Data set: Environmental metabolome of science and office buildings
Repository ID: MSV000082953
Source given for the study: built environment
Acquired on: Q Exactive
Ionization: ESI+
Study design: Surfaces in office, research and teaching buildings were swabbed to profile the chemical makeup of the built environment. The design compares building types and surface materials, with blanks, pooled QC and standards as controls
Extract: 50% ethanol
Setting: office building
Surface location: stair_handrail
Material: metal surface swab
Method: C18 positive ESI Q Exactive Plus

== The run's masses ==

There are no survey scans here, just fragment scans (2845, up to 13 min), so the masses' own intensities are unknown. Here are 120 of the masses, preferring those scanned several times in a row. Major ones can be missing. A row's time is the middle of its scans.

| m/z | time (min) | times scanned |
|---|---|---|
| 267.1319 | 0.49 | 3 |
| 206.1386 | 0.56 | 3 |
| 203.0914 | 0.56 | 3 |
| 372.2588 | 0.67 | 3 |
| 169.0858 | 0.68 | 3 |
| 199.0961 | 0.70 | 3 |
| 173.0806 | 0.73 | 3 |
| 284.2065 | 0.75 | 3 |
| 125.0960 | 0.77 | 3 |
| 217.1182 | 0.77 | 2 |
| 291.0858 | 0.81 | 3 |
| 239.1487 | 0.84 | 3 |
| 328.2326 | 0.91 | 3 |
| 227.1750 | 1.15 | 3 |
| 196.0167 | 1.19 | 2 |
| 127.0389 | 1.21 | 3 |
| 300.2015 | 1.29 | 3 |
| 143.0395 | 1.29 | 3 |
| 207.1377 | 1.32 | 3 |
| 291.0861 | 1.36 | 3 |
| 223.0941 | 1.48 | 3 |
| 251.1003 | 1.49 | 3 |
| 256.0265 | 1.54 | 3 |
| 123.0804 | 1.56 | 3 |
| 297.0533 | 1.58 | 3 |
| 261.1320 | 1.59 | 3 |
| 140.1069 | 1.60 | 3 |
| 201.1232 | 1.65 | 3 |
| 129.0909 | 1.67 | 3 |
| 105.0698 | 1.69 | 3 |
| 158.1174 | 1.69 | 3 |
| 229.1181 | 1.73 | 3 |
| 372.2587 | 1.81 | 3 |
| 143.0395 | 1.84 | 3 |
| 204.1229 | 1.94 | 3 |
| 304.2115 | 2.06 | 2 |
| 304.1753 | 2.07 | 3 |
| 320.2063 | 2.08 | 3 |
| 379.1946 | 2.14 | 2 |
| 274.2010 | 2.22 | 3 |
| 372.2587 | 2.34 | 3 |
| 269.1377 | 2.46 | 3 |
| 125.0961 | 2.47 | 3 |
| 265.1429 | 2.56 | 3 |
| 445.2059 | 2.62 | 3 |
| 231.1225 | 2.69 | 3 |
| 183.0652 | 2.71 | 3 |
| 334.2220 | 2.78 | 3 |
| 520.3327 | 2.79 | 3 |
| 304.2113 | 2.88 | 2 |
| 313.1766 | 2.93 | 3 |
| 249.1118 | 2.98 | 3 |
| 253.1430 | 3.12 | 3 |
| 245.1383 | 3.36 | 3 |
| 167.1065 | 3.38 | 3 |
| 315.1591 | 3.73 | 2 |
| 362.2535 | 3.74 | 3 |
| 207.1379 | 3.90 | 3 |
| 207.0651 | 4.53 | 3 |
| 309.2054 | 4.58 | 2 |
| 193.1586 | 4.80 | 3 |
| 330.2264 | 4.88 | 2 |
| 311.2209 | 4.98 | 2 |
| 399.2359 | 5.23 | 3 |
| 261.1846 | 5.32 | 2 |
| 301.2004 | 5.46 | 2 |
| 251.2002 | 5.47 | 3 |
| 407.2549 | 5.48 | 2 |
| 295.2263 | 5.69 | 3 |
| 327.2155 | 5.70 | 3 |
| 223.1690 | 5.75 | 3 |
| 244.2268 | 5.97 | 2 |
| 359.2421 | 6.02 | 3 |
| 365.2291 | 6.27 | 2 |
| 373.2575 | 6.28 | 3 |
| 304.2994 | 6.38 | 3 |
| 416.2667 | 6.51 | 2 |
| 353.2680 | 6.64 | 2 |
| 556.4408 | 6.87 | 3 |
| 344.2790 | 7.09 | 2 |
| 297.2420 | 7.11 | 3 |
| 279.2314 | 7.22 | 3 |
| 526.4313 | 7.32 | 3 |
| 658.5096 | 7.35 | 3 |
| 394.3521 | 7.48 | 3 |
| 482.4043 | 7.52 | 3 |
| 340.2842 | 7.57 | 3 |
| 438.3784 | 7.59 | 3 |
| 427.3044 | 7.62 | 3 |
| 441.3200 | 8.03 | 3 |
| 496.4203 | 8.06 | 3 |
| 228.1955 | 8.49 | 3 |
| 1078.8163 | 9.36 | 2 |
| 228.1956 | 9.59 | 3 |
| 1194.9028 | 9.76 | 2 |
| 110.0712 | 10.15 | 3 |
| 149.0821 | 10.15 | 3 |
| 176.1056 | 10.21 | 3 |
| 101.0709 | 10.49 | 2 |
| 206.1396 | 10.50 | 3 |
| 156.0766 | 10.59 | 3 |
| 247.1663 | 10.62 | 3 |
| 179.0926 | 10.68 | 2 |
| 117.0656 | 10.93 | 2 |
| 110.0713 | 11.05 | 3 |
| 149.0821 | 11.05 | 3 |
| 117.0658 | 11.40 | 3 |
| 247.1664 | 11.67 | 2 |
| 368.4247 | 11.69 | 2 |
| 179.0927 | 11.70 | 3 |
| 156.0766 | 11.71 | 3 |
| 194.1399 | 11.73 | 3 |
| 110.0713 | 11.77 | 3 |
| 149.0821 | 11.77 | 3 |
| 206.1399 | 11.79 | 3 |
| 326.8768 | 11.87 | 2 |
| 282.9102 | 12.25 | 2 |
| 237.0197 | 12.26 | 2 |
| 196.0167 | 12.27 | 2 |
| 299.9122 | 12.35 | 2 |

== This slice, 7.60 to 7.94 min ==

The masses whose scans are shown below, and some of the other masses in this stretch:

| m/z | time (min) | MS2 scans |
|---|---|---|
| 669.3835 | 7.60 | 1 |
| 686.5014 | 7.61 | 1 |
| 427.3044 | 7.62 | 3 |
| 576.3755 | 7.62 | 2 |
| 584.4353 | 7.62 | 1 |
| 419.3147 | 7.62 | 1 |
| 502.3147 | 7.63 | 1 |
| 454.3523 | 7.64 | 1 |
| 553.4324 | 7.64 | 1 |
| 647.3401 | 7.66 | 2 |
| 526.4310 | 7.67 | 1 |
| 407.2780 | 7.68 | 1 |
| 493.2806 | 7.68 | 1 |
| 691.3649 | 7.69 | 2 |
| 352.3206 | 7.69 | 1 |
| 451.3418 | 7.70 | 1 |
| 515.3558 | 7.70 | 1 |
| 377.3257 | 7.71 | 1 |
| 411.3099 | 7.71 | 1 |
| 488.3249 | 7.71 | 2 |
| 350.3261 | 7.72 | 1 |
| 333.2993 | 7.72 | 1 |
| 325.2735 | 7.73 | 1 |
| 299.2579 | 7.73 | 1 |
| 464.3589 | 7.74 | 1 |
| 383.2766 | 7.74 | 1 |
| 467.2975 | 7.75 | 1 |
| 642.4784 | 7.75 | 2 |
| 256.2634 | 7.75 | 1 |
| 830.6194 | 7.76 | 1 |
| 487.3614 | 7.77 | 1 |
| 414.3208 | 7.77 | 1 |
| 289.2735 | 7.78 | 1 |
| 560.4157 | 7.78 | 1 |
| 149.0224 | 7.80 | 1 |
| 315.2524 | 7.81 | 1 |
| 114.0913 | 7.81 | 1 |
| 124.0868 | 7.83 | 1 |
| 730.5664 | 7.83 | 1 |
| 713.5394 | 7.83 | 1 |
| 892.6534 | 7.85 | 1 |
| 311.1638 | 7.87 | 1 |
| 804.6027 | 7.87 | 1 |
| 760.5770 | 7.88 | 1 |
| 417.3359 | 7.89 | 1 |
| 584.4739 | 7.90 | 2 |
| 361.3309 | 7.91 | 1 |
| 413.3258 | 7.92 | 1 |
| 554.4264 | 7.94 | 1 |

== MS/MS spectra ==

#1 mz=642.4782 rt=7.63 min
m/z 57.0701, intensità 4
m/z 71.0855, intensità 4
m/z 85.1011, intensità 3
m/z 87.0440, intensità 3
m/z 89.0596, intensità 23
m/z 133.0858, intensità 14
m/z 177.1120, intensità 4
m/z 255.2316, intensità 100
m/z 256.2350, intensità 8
[M+NH4]+ of C32H64O11; probably CCCCCCCCCCCCCC(=O)OCCOCCOCCOCCOCCOCCOCCOCCOCCO or a near isomer. Confidence 0.72. Likely class: Fatty Acyls.
Peak formulas, by exact mass:
  m/z 255.2316 C16H31O2+
  m/z 177.1120 C8H17O4+
  m/z 133.0858 C6H13O3+
  m/z 89.0596 C4H9O2+
  m/z 71.0855 C5H11+
  m/z 57.0701 C4H9+

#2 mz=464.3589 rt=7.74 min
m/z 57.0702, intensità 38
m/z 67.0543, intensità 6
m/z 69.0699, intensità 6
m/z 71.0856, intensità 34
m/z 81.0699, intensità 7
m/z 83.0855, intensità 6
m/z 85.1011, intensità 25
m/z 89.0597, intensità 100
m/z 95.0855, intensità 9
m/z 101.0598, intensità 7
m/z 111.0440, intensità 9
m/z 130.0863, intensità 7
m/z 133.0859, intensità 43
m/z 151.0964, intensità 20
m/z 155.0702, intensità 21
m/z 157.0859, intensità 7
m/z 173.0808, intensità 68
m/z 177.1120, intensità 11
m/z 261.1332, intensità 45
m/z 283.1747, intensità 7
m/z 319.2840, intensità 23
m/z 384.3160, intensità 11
[M+NH4]+ of C24H46O7; a weak lead is 6-[2-[2-(2-dodecoxyethoxy)ethoxy]ethoxy]-6-oxohexanoic acid, CCCCCCCCCCCCOCCOCCOCCOC(=O)CCCCC(=O)O or something close to it. Confidence 0.60.
Peak formulas, by exact mass:
  m/z 319.2840 C18H39O4+
  m/z 283.1747 C12H27O7+
  m/z 173.0808 C8H13O4+
  m/z 157.0859 C8H13O3+
  m/z 155.0702 C8H11O3+
  m/z 151.0964 C6H15O4+
  m/z 111.0440 C6H7O2+
  m/z 101.0598 C5H9O2+
  m/z 95.0855 C7H11+
  m/z 85.1011 C6H13+
  m/z 83.0855 C6H11+
  m/z 81.0699 C6H9+
  m/z 71.0856 C5H11+
  m/z 69.0699 C5H9+
  m/z 67.0543 C5H7+
  m/z 57.0702 C4H9+

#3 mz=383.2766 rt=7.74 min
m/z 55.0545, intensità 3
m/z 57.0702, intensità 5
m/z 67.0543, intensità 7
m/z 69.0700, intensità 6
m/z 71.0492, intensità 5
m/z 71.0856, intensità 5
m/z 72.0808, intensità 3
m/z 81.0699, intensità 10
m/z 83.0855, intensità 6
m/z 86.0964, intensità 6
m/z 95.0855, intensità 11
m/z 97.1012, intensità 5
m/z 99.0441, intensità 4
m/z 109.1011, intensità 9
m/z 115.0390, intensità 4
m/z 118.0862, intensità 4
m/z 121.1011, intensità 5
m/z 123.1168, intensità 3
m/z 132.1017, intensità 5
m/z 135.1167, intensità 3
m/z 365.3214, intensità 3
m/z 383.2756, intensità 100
Small ions: 135.1167 C10H15+, 132.1017 C6H14NO2+, 123.1168 C9H15+, 121.1011 C9H13+, 118.0862 C5H12NO2+, 115.0390 C5H7O3+, 109.1011 C8H13+, 99.0441 C5H7O2+, 97.1012 C7H13+, 95.0855 C7H11+, 86.0964 C5H12N+, 83.0855 C6H11+, 81.0699 C6H9+, 72.0808 C4H10N+, 71.0856 C5H11+, 71.0492 C4H7O+, 69.0700 C5H9+, 67.0543 C5H7+, 57.0702 C4H9+, 55.0545 C4H7+. Formula: undetermined. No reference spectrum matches.

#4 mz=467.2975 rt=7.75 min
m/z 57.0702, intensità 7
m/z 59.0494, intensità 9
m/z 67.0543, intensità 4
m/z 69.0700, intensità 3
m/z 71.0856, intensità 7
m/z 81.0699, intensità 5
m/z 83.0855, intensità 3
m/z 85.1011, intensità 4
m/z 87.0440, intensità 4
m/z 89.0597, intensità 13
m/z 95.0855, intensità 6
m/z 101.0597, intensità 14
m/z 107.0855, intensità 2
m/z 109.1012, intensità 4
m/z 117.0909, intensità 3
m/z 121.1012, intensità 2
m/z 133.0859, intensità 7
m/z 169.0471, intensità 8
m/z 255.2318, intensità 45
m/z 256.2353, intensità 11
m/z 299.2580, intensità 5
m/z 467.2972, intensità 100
Likely formula C24H44O7 ([M+Na]+, ion C24H44NaO7+). Confidence 0.76.
Peak formulas, by exact mass:
  m/z 467.2972 C24H44NaO7+ (precursor)
  m/z 299.2580 C18H35O3+
  m/z 255.2318 C16H31O2+
  m/z 169.0471 C6H10NaO4+
  m/z 121.1012 C9H13+
  m/z 117.0909 C6H13O2+
  m/z 109.1012 C8H13+
  m/z 107.0855 C8H11+
  m/z 101.0597 C5H9O2+
  m/z 95.0855 C7H11+
  m/z 87.0440 C4H7O2+
  m/z 85.1011 C6H13+
  m/z 83.0855 C6H11+
  m/z 81.0699 C6H9+
  m/z 71.0856 C5H11+
  m/z 69.0700 C5H9+
  m/z 67.0543 C5H7+
  m/z 59.0494 C3H7O+
  m/z 57.0702 C4H9+

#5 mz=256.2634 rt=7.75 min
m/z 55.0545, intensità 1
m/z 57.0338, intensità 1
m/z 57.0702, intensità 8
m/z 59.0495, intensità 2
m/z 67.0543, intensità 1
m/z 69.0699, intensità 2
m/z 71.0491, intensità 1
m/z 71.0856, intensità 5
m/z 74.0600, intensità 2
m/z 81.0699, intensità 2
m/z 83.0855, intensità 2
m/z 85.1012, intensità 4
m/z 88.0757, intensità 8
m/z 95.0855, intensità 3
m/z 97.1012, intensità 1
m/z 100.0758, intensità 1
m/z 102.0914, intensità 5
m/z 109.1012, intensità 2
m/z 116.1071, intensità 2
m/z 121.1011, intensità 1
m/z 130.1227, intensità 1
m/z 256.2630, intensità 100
C16H33NO, seen as [M+H]+. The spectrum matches Palmitamide, CCCCCCCCCCCCCCCC(N)=O (MSI level 2). Shorthand FA 16:0 amide. Branching and double-bond position are not determined by this spectrum. (Lipids and lipid-like molecules / Fatty Acyls).
Peak formulas, by exact mass:
  m/z 256.2630 C16H34NO+ (precursor)
  m/z 130.1227 C7H16NO+
  m/z 116.1071 C6H14NO+
  m/z 102.0914 C5H12NO+
  m/z 100.0758 C5H10NO+
  m/z 97.1012 C7H13+
  m/z 95.0855 C7H11+
  m/z 88.0757 C4H10NO+
  m/z 85.1012 C6H13+
  m/z 83.0855 C6H11+
  m/z 81.0699 C6H9+
  m/z 74.0600 C3H8NO+
  m/z 71.0856 C5H11+
  m/z 71.0491 C4H7O+
  m/z 69.0699 C5H9+
  m/z 67.0543 C5H7+
  m/z 57.0702 C4H9+
  m/z 55.0545 C4H7+

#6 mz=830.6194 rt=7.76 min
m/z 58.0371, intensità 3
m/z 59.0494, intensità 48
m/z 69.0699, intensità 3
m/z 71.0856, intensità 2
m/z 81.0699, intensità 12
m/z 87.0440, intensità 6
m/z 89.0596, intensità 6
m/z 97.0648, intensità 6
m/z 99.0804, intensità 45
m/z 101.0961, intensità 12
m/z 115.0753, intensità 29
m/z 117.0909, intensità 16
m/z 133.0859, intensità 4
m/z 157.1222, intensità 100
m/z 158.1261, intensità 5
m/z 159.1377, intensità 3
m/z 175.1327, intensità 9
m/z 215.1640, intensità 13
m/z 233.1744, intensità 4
Ion formula probably C42H88NO14+. Confidence 0.63.
Peak formulas, by exact mass:
  m/z 233.1744 C12H25O4+
  m/z 215.1640 C12H23O3+
  m/z 175.1327 C9H19O3+
  m/z 157.1222 C9H17O2+
  m/z 133.0859 C6H13O3+
  m/z 117.0909 C6H13O2+
  m/z 115.0753 C6H11O2+
  m/z 101.0961 C6H13O+
  m/z 99.0804 C6H11O+
  m/z 97.0648 C6H9O+
  m/z 89.0596 C4H9O2+
  m/z 87.0440 C4H7O2+
  m/z 81.0699 C6H9+
  m/z 59.0494 C3H7O+
Structure candidates for C42H84O14 [M+NH4]+, most likely first:
  C=CCOCC(C)OCC(C)OCC(C)OCC(C)OCC(C)OCC(C)OCC(C)OCC(C)OCC(C)OCC(C)OCC(C)OCC(C)OCC(C)O (in silico): 15%
  none of these: 85%

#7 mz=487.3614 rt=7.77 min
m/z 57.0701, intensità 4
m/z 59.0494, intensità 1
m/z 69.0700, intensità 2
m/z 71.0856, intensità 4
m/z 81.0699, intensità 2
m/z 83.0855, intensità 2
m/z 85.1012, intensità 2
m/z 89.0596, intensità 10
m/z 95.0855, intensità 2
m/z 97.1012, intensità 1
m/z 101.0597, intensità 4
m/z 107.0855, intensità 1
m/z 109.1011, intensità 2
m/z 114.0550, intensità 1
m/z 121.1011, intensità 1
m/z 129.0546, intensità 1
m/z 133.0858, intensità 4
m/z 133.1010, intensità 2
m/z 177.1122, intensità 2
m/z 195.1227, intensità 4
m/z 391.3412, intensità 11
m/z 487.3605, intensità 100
Likely formula C25H52O7 ([M+Na]+, ion C25H52NaO7+). This ion alone may not settle the call. Confidence 0.71.
Peak formulas, by exact mass:
  m/z 487.3605 C25H52NaO7+ (precursor)
  m/z 391.3412 C22H47O5+ (loss of C3H5NaO2)
  m/z 195.1227 C8H19O5+
  m/z 133.1010 C10H13+
  m/z 129.0546 C6H9O3+
  m/z 121.1011 C9H13+
  m/z 109.1011 C8H13+
  m/z 107.0855 C8H11+
  m/z 101.0597 C5H9O2+
  m/z 97.1012 C7H13+
  m/z 95.0855 C7H11+
  m/z 85.1012 C6H13+
  m/z 83.0855 C6H11+
  m/z 81.0699 C6H9+
  m/z 71.0856 C5H11+
  m/z 69.0700 C5H9+
  m/z 59.0494 C3H7O+
  m/z 57.0701 C4H9+

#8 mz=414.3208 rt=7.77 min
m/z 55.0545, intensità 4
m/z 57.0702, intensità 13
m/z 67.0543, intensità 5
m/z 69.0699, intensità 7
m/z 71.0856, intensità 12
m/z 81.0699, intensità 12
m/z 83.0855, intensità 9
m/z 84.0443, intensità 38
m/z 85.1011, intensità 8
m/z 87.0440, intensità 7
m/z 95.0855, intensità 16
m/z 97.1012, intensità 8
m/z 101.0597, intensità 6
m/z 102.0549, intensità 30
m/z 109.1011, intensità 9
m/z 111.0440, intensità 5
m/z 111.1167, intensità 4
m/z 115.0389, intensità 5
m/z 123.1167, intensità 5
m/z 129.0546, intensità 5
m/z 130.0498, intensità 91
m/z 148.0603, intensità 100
[M+H]+ of C23H43NO5; probably Glu-C18:0, CCCCCCCCCCCCCCCCCC(=O)NC(CCC(=O)O)C(=O)O or a near isomer. Confidence 0.84. Likely class: Carboxylic acids and derivatives.
Peak formulas, by exact mass:
  m/z 148.0603 C5H10NO4+
  m/z 130.0498 C5H8NO3+
  m/z 129.0546 C6H9O3+
  m/z 123.1167 C9H15+
  m/z 115.0389 C5H7O3+
  m/z 111.0440 C6H7O2+
  m/z 109.1011 C8H13+
  m/z 102.0549 C4H8NO2+
  m/z 101.0597 C5H9O2+
  m/z 97.1012 C7H13+
  m/z 95.0855 C7H11+
  m/z 87.0440 C4H7O2+
  m/z 85.1011 C6H13+
  m/z 84.0443 C4H6NO+
  m/z 83.0855 C6H11+
  m/z 81.0699 C6H9+
  m/z 71.0856 C5H11+
  m/z 69.0699 C5H9+
  m/z 67.0543 C5H7+
  m/z 57.0702 C4H9+

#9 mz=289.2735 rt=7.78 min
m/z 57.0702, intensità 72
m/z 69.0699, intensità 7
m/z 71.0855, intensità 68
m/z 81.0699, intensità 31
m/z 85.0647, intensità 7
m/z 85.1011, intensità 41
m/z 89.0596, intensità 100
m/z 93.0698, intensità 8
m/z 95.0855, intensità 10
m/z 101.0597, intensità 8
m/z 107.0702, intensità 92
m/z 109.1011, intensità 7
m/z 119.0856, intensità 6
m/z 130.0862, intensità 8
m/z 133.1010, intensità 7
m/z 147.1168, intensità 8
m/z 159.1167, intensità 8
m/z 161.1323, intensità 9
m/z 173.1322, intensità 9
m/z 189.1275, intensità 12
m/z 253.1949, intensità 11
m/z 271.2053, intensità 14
Likely formula C17H36O3 ([M+H]+, ion C17H37O3+). Confidence 0.96.
Peak formulas, by exact mass:
  m/z 109.1011 C8H13+
  m/z 107.0702 C4H11O3+
  m/z 101.0597 C5H9O2+
  m/z 95.0855 C7H11+
  m/z 93.0698 C7H9+
  m/z 85.1011 C6H13+
  m/z 85.0647 C5H9O+
  m/z 81.0699 C6H9+
  m/z 71.0855 C5H11+
  m/z 69.0699 C5H9+
  m/z 57.0702 C4H9+

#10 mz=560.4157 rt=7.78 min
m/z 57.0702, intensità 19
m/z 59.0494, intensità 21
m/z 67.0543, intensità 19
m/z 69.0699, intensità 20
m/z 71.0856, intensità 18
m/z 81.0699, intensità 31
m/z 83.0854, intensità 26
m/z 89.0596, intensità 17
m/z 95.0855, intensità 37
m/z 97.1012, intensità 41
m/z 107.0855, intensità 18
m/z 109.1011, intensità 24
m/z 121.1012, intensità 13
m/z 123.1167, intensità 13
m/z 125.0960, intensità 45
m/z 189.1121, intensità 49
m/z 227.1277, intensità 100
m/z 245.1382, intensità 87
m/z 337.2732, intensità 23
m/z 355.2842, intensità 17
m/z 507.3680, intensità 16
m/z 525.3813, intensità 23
Ion formula probably C30H58NO8+.
Peak formulas, by exact mass:
  m/z 507.3680 C30H51O6+ (loss of 2 H2O + NH3)
  m/z 355.2842 C21H39O4+
  m/z 337.2732 C21H37O3+
  m/z 245.1382 C12H21O5+
  m/z 227.1277 C12H19O4+
  m/z 189.1121 C9H17O4+
  m/z 125.0960 C8H13O+
  m/z 123.1167 C9H15+
  m/z 121.1012 C9H13+
  m/z 109.1011 C8H13+
  m/z 107.0855 C8H11+
  m/z 97.1012 C7H13+
  m/z 95.0855 C7H11+
  m/z 83.0854 C6H11+
  m/z 81.0699 C6H9+
  m/z 71.0856 C5H11+
  m/z 69.0699 C5H9+
  m/z 67.0543 C5H7+
  m/z 59.0494 C3H7O+
  m/z 57.0702 C4H9+

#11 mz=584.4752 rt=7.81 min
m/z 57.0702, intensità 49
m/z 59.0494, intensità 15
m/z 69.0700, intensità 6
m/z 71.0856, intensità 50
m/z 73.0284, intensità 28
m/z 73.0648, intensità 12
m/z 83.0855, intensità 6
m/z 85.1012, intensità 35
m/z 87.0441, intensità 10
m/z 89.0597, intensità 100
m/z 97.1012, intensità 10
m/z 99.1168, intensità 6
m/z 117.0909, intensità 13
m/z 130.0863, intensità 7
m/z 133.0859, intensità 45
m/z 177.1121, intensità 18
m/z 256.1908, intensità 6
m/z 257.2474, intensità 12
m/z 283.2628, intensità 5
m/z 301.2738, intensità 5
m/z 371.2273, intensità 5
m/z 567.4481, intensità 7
Likely formula C30H62O9 ([M+NH4]+, ion C30H66NO9+). Confidence 0.95. Likely class: Organooxygen compounds.
Peak formulas, by exact mass:
  m/z 567.4481 C30H63O9+ (loss of NH3)
  m/z 371.2273 C16H35O9+
  m/z 301.2738 C18H37O3+
  m/z 283.2628 C18H35O2+
  m/z 257.2474 C16H33O2+
  m/z 256.1908 C14H26NO3+
  m/z 177.1121 C8H17O4+
  m/z 133.0859 C6H13O3+
  m/z 117.0909 C6H13O2+
  m/z 99.1168 C7H15+
  m/z 97.1012 C7H13+
  m/z 89.0597 C4H9O2+
  m/z 87.0441 C4H7O2+
  m/z 85.1012 C6H13+
  m/z 83.0855 C6H11+
  m/z 73.0648 C4H9O+
  m/z 73.0284 C3H5O2+
  m/z 71.0856 C5H11+
  m/z 69.0700 C5H9+
  m/z 59.0494 C3H7O+
  m/z 57.0702 C4H9+
Structure candidates for C30H62O9 [M+NH4]+, most likely first:
  CCCCCCCCCCCCCCOCCOCCOCCOCCOCCOCCOCCOCCO: 50%
  none of these: 50%

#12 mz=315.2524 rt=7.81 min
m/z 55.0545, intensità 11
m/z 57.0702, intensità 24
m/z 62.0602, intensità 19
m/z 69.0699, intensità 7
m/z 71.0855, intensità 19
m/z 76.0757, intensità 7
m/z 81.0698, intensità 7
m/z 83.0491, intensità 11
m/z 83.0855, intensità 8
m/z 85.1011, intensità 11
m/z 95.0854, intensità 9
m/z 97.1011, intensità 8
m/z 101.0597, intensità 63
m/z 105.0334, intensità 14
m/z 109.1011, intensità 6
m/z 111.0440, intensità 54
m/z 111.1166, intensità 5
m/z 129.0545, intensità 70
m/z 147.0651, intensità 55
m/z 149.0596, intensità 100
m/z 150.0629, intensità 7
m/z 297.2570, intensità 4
Likely formula C18H34O4 ([M+H]+, ion C18H35O4+). Confidence 0.98. Likely class: Fatty Acyls.
Peak formulas, by exact mass:
  m/z 147.0651 C6H11O4+
  m/z 129.0545 C6H9O3+
  m/z 111.1166 C8H15+
  m/z 111.0440 C6H7O2+
  m/z 109.1011 C8H13+
  m/z 105.0334 C7H5O+
  m/z 101.0597 C5H9O2+
  m/z 97.1011 C7H13+
  m/z 95.0854 C7H11+
  m/z 85.1011 C6H13+
  m/z 83.0855 C6H11+
  m/z 83.0491 C5H7O+
  m/z 81.0698 C6H9+
  m/z 71.0855 C5H11+
  m/z 69.0699 C5H9+
  m/z 57.0702 C4H9+
  m/z 55.0545 C4H7+

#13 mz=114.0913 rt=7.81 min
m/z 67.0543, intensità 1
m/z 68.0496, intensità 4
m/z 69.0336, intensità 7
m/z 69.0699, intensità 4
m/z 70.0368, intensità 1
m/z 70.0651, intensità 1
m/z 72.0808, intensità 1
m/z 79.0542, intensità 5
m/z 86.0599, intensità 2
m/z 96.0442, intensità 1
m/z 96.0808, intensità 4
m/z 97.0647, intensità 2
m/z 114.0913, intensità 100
Composition C6H12NO+; not identified further. Confidence 1.00.
Peak formulas, by exact mass:
  m/z 114.0913 C6H12NO+ (precursor)
  m/z 97.0647 C6H9O+ (loss of NH3)
  m/z 96.0808 C6H10N+ (loss of H2O)
  m/z 86.0599 C4H8NO+ (loss of C2H4)
  m/z 79.0542 C6H7+ (loss of H2O + NH3)
  m/z 72.0808 C4H10N+ (loss of C2H2O)
  m/z 70.0651 C4H8N+ (loss of C2H4O)
  m/z 69.0699 C5H9+ (loss of CH3NO)
  m/z 69.0336 C4H5O+ (loss of C2H7N)
  m/z 68.0496 C4H6N+ (loss of C2H6O)
  m/z 67.0543 C5H7+ (loss of CH5NO)

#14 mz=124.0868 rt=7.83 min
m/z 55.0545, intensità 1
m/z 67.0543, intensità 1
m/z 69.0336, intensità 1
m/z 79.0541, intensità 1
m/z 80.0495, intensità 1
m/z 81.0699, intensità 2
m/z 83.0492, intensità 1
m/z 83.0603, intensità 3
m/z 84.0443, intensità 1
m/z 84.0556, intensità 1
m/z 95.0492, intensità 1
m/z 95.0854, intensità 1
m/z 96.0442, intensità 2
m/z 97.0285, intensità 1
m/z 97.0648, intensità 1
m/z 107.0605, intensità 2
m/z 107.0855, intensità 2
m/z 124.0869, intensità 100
Composition C6H10N3+; not identified further.

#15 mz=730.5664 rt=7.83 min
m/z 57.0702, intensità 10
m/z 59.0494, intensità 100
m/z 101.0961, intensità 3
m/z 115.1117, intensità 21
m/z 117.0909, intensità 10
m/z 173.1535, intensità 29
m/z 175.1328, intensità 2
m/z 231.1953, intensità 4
Likely formula C37H76O12 ([M+NH4]+, ion C37H80NO12+). Confidence 0.88. Likely class: Organooxygen compounds.
Peak formulas, by exact mass:
  m/z 173.1535 C10H21O2+
  m/z 117.0909 C6H13O2+
  m/z 115.1117 C7H15O+
  m/z 59.0494 C3H7O+
  m/z 57.0702 C4H9+
Structure candidates for C37H76O12 [M+NH4]+, most likely first:
  CCCCOCC(C)OCC(C)OCC(C)OCC(C)OCC(C)OCC(C)OCC(C)OCC(C)OCC(C)OCC(C)OCC(C)O: 35%
  CCCCOC(C)COC(C)COC(C)COC(C)COC(C)COC(C)COC(C)COC(C)COC(C)COC(C)COC(C)CO: 20%
  CCCCOCCCOCCCOCCCOCCCOCCCOCCCOCCCOCCCOCCCOCCCOCCCO: 3%
  none of these: 42%

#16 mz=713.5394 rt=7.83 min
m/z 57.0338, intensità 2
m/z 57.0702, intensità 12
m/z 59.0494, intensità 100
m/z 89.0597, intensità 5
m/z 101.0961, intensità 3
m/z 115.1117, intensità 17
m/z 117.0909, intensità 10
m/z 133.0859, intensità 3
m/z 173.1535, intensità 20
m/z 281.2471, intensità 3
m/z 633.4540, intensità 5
Comes out with scan 15, and together they fit one molecule, C37H76O12, as [M+NH4]+ there and [M+H]+ here. The ion is then C37H77O12+.
Peak formulas, by exact mass:
  m/z 173.1535 C10H21O2+
  m/z 117.0909 C6H13O2+
  m/z 115.1117 C7H15O+
  m/z 89.0597 C4H9O2+
  m/z 59.0494 C3H7O+
  m/z 57.0702 C4H9+
Structure candidates for C37H76O12 [M+H]+, most likely first:
  CCCCOC(C)COC(C)COC(C)COC(C)COC(C)COC(C)COC(C)COC(C)COC(C)COC(C)COC(C)CO: 24%
  CCCCOCC(C)OCC(C)OCC(C)OCC(C)OCC(C)OCC(C)OCC(C)OCC(C)OCC(C)OCC(C)OCC(C)O: 19%
  none of these: 57%

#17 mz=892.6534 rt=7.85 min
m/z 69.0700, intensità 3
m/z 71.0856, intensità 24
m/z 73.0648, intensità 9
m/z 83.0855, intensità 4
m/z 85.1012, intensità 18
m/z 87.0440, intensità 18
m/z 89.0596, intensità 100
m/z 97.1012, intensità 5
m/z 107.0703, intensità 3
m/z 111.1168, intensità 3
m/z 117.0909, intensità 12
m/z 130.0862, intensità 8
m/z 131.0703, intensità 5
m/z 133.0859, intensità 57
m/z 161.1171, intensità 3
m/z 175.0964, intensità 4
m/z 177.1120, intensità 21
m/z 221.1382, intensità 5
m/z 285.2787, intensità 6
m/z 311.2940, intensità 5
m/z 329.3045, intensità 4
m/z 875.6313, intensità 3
[M+NH4]+ of C44H90O16; a weak lead is CCCCCCCCCCCCCCOCCOCCOCCOCCOCCOCCOCCOCCOCCOCCOCCOCCOCCOCCOCCO or something close to it. Confidence 0.52.
Peak formulas, by exact mass:
  m/z 311.2940 C20H39O2+
  m/z 285.2787 C18H37O2+
  m/z 221.1382 C10H21O5+
  m/z 177.1120 C8H17O4+
  m/z 133.0859 C6H13O3+
  m/z 131.0703 C6H11O3+
  m/z 117.0909 C6H13O2+
  m/z 97.1012 C7H13+
  m/z 89.0596 C4H9O2+
  m/z 87.0440 C4H7O2+
  m/z 85.1012 C6H13+
  m/z 83.0855 C6H11+
  m/z 73.0648 C4H9O+
  m/z 71.0856 C5H11+
Structure candidates for C44H90O16 [M+NH4]+, most likely first:
  CCCCCCCCCCCCCCOCCOCCOCCOCCOCCOCCOCCOCCOCCOCCOCCOCCOCCOCCOCCO: 33%
  none of these: 67%

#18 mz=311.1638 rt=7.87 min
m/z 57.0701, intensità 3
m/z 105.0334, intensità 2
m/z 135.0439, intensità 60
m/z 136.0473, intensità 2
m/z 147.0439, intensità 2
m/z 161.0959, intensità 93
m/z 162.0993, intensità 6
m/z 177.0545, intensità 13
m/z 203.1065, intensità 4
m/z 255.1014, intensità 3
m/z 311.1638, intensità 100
[M+H]+, C20H22O3, c1cc(OC)ccc1C(=O)CC(=O)c1ccc(C(C)(C)C)cc1, Avobenzone [level 2]. Belongs to Phenylpropanoids and polyketides > Linear 1,3-diarylpropanoids.
Peak formulas, by exact mass:
  m/z 311.1638 C20H23O3+ (precursor)
  m/z 255.1014 C16H15O3+ from *c1ccc(C(=O)CC(=O)c2ccc(OC)cc2)cc1
  m/z 203.1065 C13H15O2+ from *C(=O)CC(=O)c1ccc(C(C)(C)C)cc1
  m/z 177.0545 C10H9O3+ from *C(=O)CC(=O)c1ccc(OC)cc1
  m/z 161.0959 C11H13O+ from *C(=O)c1ccc(C(C)(C)C)cc1
  m/z 147.0439 C9H7O2+
  m/z 135.0439 C8H7O2+ methylenedioxybenzyl or methoxybenzoyl
  m/z 105.0334 C7H5O+ benzoyl

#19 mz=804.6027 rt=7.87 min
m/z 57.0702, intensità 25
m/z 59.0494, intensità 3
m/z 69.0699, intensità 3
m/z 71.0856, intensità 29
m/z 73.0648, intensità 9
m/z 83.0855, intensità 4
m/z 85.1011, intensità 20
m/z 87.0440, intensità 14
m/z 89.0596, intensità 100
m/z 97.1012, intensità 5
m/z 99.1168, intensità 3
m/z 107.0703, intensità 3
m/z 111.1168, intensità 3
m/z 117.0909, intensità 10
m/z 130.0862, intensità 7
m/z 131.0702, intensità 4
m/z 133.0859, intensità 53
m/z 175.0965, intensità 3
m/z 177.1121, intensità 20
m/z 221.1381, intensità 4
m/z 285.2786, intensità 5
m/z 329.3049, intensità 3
[M+NH4]+ of C40H82O14; a weak lead is CCCCCCCCCCCCCCOCCOCCOCCOCCOCCOCCOCCOCCOCCOCCOCCOCCOCCO or something close to it. Confidence 0.51. Likely class: Organooxygen compounds.
Peak formulas, by exact mass:
  m/z 285.2786 C18H37O2+
  m/z 177.1121 C8H17O4+
  m/z 133.0859 C6H13O3+
  m/z 131.0702 C6H11O3+
  m/z 117.0909 C6H13O2+
  m/z 97.1012 C7H13+
  m/z 89.0596 C4H9O2+
  m/z 87.0440 C4H7O2+
  m/z 85.1011 C6H13+
  m/z 73.0648 C4H9O+
  m/z 71.0856 C5H11+
  m/z 57.0702 C4H9+

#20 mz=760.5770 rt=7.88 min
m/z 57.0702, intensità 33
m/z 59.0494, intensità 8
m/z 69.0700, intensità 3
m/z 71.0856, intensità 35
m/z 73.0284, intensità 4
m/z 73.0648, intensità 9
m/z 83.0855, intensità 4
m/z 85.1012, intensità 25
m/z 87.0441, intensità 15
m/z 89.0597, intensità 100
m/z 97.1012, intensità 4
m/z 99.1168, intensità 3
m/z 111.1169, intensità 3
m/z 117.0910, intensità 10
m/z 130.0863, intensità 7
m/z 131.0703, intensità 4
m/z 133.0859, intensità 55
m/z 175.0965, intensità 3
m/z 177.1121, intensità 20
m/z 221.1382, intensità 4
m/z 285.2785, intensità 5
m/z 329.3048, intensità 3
[M+NH4]+ of C38H78O13; a weak lead is CCCCCCCCCCCCCCOCCOCCOCCOCCOCCOCCOCCOCCOCCOCCOCCOCCO or something close to it. Confidence 0.52. Likely class: Organooxygen compounds.
Peak formulas, by exact mass:
  m/z 285.2785 C18H37O2+
  m/z 221.1382 C10H21O5+
  m/z 177.1121 C8H17O4+
  m/z 133.0859 C6H13O3+
  m/z 131.0703 C6H11O3+
  m/z 117.0910 C6H13O2+
  m/z 97.1012 C7H13+
  m/z 89.0597 C4H9O2+
  m/z 87.0441 C4H7O2+
  m/z 85.1012 C6H13+
  m/z 73.0648 C4H9O+
  m/z 73.0284 C3H5O2+
  m/z 71.0856 C5H11+
  m/z 59.0494 C3H7O+
  m/z 57.0702 C4H9+

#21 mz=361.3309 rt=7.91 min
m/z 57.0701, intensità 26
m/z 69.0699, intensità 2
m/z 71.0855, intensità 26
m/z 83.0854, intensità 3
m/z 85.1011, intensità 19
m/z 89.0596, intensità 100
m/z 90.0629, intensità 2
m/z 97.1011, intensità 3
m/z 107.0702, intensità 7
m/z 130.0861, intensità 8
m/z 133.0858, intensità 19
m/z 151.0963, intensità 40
[M+H]+ of C21H44O4; a weak lead is 2-[2-(2-pentadecoxyethoxy)ethoxy]ethanol, CCCCCCCCCCCCCCCOCCOCCOCCO or something close to it. Confidence 0.67. Likely class: Organooxygen compounds.
Peak formulas, by exact mass:
  m/z 151.0963 C6H15O4+
  m/z 107.0702 C4H11O3+
  m/z 85.1011 C6H13+
  m/z 71.0855 C5H11+
  m/z 57.0701 C4H9+

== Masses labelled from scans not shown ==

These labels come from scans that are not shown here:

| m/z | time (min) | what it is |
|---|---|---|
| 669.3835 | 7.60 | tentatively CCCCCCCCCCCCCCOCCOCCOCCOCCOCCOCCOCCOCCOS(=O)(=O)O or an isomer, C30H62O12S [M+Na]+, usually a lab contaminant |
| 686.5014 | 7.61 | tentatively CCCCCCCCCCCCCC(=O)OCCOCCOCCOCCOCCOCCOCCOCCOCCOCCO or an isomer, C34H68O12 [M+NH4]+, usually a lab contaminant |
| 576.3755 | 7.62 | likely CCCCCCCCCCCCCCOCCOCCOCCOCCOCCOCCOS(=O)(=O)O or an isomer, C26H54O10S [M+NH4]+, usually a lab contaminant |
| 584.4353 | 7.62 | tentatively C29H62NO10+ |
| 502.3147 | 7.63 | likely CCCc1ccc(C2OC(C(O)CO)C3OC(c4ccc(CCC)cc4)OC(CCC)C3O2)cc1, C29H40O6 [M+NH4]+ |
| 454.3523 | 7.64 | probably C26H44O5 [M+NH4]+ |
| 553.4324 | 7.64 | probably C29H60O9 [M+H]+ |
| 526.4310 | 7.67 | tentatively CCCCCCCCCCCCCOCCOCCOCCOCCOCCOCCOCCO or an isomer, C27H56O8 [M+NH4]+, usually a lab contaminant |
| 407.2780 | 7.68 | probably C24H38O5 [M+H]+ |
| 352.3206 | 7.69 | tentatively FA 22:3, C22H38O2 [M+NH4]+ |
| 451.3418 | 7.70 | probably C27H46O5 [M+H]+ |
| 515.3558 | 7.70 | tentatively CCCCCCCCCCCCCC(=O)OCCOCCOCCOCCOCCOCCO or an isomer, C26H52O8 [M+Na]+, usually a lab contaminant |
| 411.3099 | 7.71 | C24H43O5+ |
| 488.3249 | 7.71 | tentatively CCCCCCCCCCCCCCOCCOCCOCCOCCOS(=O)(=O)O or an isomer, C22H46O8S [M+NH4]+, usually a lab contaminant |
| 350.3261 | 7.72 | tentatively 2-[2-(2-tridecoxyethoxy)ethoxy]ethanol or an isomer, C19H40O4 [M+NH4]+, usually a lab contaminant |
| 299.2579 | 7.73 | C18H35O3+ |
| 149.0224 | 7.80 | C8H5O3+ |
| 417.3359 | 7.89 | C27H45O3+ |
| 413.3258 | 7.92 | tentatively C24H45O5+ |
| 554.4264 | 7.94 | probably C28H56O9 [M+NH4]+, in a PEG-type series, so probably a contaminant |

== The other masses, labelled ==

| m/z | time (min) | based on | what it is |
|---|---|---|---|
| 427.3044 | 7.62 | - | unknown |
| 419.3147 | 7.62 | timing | probably [M+H-H2O]+ of the molecule that gives 454.3523 (C26H44O5) |
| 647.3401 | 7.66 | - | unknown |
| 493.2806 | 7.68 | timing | probably [M+Na]+ of the molecule that gives 488.3249 (tentatively CCCCCCCCCCCCCCOCCOCCOCCOCCOS(=O)(=O)O or an isomer), usually a lab contaminant |
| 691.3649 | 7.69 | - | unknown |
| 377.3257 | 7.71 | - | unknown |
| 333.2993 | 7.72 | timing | probably [M+H]+ of the molecule that gives 350.3261 (tentatively 2-[2-(2-tridecoxyethoxy)ethoxy]ethanol or an isomer), usually a lab contaminant |
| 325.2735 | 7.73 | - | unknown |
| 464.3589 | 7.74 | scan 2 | tentatively 6-[2-[2-(2-dodecoxyethoxy)ethoxy]ethoxy]-6-oxohexanoic acid or an isomer, C24H46O7 [M+NH4]+, usually a lab contaminant |
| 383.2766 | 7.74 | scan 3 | unknown |
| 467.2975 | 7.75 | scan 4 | probably C24H44O7 [M+Na]+ |
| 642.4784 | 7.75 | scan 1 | likely CCCCCCCCCCCCCC(=O)OCCOCCOCCOCCOCCOCCOCCOCCOCCO or an isomer, C32H64O11 [M+NH4]+, usually a lab contaminant |
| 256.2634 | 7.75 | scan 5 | putatively Palmitamide or an isomer, C16H33NO [M+H]+, usually a lab contaminant |
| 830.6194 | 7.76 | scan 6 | tentatively C42H88NO14+ |
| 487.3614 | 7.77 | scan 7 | probably C25H52O7 [M+Na]+ |
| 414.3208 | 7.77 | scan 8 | likely Glu-C18:0 or an isomer, C23H43NO5 [M+H]+ |
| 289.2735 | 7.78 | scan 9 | probably C17H36O3 [M+H]+ |
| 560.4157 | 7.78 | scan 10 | tentatively C30H58NO8+ |
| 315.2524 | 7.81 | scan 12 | probably C18H34O4 [M+H]+ |
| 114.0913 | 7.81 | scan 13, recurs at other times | C6H12NO+ (perhaps background, or a peak's tail) |
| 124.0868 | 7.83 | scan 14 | probably C6H10N3+ |
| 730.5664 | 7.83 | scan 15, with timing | probably [M+NH4]+ of the molecule that gives 713.5394 (C37H76O12) |
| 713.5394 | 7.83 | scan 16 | probably C37H76O12 [M+H]+ |
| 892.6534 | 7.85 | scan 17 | tentatively CCCCCCCCCCCCCCOCCOCCOCCOCCOCCOCCOCCOCCOCCOCCOCCOCCOCCOCCOCCO or an isomer, C44H90O16 [M+NH4]+, usually a lab contaminant |
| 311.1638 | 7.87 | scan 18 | putatively Avobenzone, C20H22O3 [M+H]+ |
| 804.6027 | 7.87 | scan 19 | tentatively CCCCCCCCCCCCCCOCCOCCOCCOCCOCCOCCOCCOCCOCCOCCOCCOCCOCCO or an isomer, C40H82O14 [M+NH4]+, usually a lab contaminant |
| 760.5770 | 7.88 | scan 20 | tentatively CCCCCCCCCCCCCCOCCOCCOCCOCCOCCOCCOCCOCCOCCOCCOCCOCCO or an isomer, C38H78O13 [M+NH4]+, usually a lab contaminant |
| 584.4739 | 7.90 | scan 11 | probably C30H62O9 [M+NH4]+, in a PEG-type series, so probably a contaminant |
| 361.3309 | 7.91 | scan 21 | tentatively 2-[2-(2-pentadecoxyethoxy)ethoxy]ethanol or an isomer, C21H44O4 [M+H]+, usually a lab contaminant |

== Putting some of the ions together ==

- At 7.64 min, 2 masses probably come from one molecule, C26H44O5: 454.3523 [M+NH4]+ and 419.3147 [M+H-H2O]+.
- At 7.71 min, 2 masses probably come from one molecule, tentatively CCCCCCCCCCCCCCOCCOCCOCCOCCOS(=O)(=O)O or an isomer (C22H46O8S), usually a lab contaminant: 488.3249 [M+NH4]+ and 493.2806 [M+Na]+.
- At 7.72 min, 2 masses probably come from one molecule, tentatively 2-[2-(2-tridecoxyethoxy)ethoxy]ethanol or an isomer (C19H40O4), usually a lab contaminant: 350.3261 [M+NH4]+ and 333.2993 [M+H]+.
- At 7.83 min, 2 masses probably come from one molecule, C37H76O12: 713.5394 [M+H]+ and 730.5664 [M+NH4]+.